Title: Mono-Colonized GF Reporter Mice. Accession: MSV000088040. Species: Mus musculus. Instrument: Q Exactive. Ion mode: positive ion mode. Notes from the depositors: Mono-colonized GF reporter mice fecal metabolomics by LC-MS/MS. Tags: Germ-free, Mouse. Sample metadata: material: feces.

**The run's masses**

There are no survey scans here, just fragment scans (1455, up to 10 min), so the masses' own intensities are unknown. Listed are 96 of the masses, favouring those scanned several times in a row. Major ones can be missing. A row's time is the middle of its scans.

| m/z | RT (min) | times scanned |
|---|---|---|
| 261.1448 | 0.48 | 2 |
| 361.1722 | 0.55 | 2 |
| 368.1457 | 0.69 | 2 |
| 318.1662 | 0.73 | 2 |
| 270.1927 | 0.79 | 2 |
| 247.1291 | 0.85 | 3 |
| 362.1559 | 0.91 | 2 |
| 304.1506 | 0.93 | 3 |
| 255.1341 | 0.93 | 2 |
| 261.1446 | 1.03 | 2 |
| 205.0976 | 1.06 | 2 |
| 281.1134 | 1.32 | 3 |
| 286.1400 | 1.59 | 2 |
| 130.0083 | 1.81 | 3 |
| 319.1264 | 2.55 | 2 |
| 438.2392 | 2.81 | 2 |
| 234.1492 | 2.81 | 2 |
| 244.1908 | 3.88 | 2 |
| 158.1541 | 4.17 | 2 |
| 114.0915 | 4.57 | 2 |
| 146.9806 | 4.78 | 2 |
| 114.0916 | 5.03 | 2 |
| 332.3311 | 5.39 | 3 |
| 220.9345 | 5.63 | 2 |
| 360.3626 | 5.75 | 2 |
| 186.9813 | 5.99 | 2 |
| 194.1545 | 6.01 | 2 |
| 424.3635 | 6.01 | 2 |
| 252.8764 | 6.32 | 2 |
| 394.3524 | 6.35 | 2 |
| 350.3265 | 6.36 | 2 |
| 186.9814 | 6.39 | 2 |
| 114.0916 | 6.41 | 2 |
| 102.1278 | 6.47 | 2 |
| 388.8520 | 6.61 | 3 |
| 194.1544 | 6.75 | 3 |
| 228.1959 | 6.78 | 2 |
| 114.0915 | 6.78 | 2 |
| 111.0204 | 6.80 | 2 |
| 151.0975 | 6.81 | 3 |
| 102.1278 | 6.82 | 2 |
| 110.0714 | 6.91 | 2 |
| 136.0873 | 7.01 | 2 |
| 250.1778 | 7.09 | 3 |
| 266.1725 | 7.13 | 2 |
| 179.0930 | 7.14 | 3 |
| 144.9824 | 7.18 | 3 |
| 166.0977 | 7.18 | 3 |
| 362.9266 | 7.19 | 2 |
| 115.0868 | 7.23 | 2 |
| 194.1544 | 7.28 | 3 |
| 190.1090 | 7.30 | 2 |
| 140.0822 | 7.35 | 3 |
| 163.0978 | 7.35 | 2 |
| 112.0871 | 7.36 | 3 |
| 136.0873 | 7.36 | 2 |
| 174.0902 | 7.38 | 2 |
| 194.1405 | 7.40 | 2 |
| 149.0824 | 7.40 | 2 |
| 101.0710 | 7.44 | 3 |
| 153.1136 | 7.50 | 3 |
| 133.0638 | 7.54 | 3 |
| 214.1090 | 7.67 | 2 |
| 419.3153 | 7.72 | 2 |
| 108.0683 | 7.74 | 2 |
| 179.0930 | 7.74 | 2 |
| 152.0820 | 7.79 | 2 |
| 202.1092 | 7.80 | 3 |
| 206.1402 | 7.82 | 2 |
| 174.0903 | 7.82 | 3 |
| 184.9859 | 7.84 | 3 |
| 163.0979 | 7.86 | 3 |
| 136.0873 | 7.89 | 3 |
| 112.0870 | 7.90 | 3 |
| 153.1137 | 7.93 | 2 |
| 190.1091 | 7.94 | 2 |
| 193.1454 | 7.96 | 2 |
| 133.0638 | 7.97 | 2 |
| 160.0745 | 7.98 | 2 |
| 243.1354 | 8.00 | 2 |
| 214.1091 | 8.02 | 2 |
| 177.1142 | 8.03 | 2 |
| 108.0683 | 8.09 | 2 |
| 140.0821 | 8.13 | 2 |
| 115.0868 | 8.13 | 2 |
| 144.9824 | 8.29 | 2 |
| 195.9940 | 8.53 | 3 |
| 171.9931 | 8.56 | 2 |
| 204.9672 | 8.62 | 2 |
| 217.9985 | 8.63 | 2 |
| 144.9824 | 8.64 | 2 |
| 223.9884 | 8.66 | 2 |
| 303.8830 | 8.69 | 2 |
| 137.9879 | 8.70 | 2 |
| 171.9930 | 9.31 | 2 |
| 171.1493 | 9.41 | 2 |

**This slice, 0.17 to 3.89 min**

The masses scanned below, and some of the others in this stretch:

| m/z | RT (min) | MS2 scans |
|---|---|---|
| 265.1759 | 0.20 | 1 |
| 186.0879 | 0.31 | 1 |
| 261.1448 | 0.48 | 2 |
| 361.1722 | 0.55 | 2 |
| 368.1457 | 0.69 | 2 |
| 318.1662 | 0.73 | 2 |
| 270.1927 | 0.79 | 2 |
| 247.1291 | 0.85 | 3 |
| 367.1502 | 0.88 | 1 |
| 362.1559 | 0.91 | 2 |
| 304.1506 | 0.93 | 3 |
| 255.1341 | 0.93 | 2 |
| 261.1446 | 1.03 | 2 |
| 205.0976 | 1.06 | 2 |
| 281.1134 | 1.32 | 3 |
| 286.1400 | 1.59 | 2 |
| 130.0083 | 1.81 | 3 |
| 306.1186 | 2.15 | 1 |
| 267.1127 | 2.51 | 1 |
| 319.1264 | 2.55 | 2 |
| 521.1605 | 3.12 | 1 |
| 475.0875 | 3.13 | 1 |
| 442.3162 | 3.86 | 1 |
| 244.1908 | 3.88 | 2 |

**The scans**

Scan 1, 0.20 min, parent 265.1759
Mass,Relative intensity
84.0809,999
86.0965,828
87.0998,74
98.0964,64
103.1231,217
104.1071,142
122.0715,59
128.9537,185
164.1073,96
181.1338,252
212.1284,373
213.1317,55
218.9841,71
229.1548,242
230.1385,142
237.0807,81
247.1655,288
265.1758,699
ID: Ion C11H25N2O5+, likely [M+H]+ of C11H24N2O5; structure open. Confidence 0.97. Class: Organooxygen compounds.
Assigned peaks: 84.0809 C5H10N+ | 86.0965 C5H12N+ | 98.0964 C6H12N+ | 103.1231 C5H15N2+ | 104.1071 C5H14NO+ | 164.1073 C10H14NO+ | 181.1338 C10H17N2O+ | 212.1284 C11H18NO3+ | 229.1548 C11H21N2O3+ | 230.1385 C11H20NO4+ | 247.1655 C11H23N2O4+ | 265.1758 C11H25N2O5+ precursor
Possible structures for C11H24N2O5 [M+H]+ (probability): NCCCCCNCC(=O)C(O)C(O)C(O)CO (in silico) 0.13 | NCCCCCNC(C=O)C(O)C(O)C(O)CO (in silico) 0.03 | none of these 0.84

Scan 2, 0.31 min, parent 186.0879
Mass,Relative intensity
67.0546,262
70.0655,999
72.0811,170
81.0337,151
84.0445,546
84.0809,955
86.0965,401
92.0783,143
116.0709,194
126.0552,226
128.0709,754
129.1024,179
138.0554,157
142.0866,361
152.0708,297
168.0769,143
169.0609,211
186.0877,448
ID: Composition C7H12N3O3+; not identified further. Confidence 0.96. Class: Carboxylic acids and derivatives.
Assigned peaks: 67.0546 C5H7+ | 70.0655 C4H8N+ | 72.0811 C4H10N+ | 81.0337 C5H5O+ | 84.0445 C4H6NO+ | 84.0809 C5H10N+ | 86.0965 C5H12N+ | 116.0709 C5H10NO2+ | 126.0552 C6H8NO2+ | 128.0709 C6H10NO2+ | 168.0769 C7H10N3O2+ | 169.0609 C7H9N2O3+ | 186.0877 C7H12N3O3+ precursor

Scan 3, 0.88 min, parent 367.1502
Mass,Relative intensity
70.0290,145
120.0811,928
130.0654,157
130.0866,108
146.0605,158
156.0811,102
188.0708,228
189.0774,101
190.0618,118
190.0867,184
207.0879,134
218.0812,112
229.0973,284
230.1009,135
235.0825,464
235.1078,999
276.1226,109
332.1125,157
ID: Ion C17H23N2O7+, likely [M+H]+ of C17H22N2O7; structure open. Confidence 0.94.
Assigned peaks: 70.0290 C3H4NO+ | 120.0811 C8H10N+ | 130.0654 C9H8N+ | 130.0866 C6H12NO2+ | 146.0605 C9H8NO+ | 156.0811 C11H10N+ | 188.0708 C11H10NO2+ | 190.0618 C11H10O3+• | 190.0867 C11H12NO2+ | 218.0812 C12H12NO3+ | 229.0973 C13H13N2O2+ | 235.0825 C9H15O7+ | 235.1078 C12H15N2O3+ | 276.1226 C15H18NO4+ | 332.1125 C17H18NO6+

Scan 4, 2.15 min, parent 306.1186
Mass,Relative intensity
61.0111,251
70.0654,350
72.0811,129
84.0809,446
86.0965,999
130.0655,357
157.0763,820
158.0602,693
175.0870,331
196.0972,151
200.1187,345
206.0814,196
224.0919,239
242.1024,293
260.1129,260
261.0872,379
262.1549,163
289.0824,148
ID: Ion C12H20NO8+, likely [M+H]+ of C12H19NO8; structure open. Confidence 0.97. Class: Carboxylic acids and derivatives.
Assigned peaks: 70.0654 C4H8N+ | 72.0811 C4H10N+ | 84.0809 C5H10N+ | 86.0965 C5H12N+ | 130.0655 C9H8N+ | 158.0602 C10H8NO+ | 196.0972 C10H14NO3+ | 206.0814 C11H12NO3+ | 224.0919 C11H14NO4+ | 242.1024 C11H16NO5+ | 260.1129 C11H18NO6+
Possible structures for C12H19NO8 [M+H]+ (probability): CCC(C)C(NC(=O)C(O)(CC(=O)O)CC(=O)O)C(=O)O (in silico) 0.07 | CCC(C)C(NC(=O)CC(O)(CC(=O)O)C(=O)O)C(=O)O (in silico) 0.06 | none of these 0.87

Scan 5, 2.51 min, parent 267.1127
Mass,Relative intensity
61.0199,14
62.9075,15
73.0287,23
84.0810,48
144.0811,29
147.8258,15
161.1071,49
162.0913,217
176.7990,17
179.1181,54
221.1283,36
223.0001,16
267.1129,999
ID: The ion is best explained as C16H15N2O2+.
Assigned peaks: 73.0287 C3H5O2+ | 144.0811 C10H10N+ | 162.0913 C10H12NO+ | 267.1129 C16H15N2O2+ precursor

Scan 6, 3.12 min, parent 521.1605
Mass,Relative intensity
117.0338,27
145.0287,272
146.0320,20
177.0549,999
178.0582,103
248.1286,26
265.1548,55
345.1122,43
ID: Ion C24H29N2O9S+, likely [M+H]+ of C24H28N2O9S; structure open. Confidence 0.99. Class: Cinnamic acids and derivatives.
Assigned peaks: 145.0287 C9H5O2+ | 177.0549 C10H9O3+ | 265.1548 C14H21N2O3+
Possible structures for C24H28N2O9S [M+H]+ (probability): COc1cc(C=CC(=O)NCCCCNC(=O)C=Cc2ccc(OS(=O)(=O)O)c(OC)c2)ccc1O (in silico) 0.14 | none of these 0.86

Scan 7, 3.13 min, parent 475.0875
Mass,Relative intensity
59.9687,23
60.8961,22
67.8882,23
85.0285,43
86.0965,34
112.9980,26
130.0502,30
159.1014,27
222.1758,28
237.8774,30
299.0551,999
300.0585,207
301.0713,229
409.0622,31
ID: Composition C22H19O12+; not identified further. Confidence 0.99.
Assigned peaks: 85.0285 C4H5O2+ | 299.0551 C16H11O6+ | 301.0713 C16H13O6+

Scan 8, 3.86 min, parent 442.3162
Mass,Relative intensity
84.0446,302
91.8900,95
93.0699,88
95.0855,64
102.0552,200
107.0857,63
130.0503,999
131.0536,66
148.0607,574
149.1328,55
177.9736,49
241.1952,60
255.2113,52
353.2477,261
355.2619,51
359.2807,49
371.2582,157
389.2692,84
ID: Ion C24H44NO6+, likely [M+H]+ of C24H43NO6; structure open. Confidence 0.94. Class: Carboxylic acids and derivatives.
Assigned peaks: 84.0446 C4H6NO+ | 93.0699 C7H9+ | 95.0855 C7H11+ | 102.0552 C4H8NO2+ | 107.0857 C8H11+ | 130.0503 C5H8NO3+ | 148.0607 C5H10NO4+ | 149.1328 C11H17+ | 241.1952 C18H25+ | 353.2477 C24H33O2+ | 359.2807 C20H39O5+ | 371.2582 C24H35O3+ | 389.2692 C24H37O4+
Possible structures for C24H43NO6 [M+H]+ (probability): CC(=O)CCCCCCCCCCCCCCCCC(=O)NC(CCC(=O)O)C(=O)O (in silico) 0.08 | CCCCCCCCCCCCCCCCCC(=O)C(=O)NC(CCC(=O)O)C(=O)O (in silico) 0.07 | CCCCCCCC(=O)CCCCCCCCCCC(=O)NC(CCC(=O)O)C(=O)O (in silico) 0.06 | none of these 0.79

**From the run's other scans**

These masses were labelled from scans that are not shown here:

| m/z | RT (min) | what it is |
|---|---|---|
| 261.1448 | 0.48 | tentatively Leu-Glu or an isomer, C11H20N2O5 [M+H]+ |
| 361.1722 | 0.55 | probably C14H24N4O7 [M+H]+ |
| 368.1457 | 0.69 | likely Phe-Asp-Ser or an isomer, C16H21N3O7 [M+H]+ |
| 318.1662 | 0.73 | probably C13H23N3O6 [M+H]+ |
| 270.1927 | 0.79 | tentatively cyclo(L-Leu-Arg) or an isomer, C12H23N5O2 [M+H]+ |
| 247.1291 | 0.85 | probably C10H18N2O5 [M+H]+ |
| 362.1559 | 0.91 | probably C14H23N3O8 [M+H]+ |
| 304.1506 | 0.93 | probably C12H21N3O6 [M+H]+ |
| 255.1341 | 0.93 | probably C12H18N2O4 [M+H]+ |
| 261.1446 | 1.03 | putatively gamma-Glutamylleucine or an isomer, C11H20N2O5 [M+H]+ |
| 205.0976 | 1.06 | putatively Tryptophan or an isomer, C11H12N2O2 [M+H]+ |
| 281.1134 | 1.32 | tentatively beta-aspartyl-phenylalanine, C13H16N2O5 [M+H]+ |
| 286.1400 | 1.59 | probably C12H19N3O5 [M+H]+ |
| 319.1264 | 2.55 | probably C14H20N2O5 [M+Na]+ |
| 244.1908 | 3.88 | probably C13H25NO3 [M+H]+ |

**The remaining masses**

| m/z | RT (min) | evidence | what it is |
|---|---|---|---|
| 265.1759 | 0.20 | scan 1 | probably C11H24N2O5 [M+H]+ |
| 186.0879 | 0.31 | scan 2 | C7H12N3O3+ |
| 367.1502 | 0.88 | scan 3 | probably C17H22N2O7 [M+H]+ |
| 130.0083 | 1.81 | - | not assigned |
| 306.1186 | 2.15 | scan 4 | probably C12H19NO8 [M+H]+ |
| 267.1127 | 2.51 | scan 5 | C16H15N2O2+ |
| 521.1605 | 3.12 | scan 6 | probably C24H28N2O9S [M+H]+ |
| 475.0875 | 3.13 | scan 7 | C22H19O12+ |
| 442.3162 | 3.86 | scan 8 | probably C24H43NO6 [M+H]+ |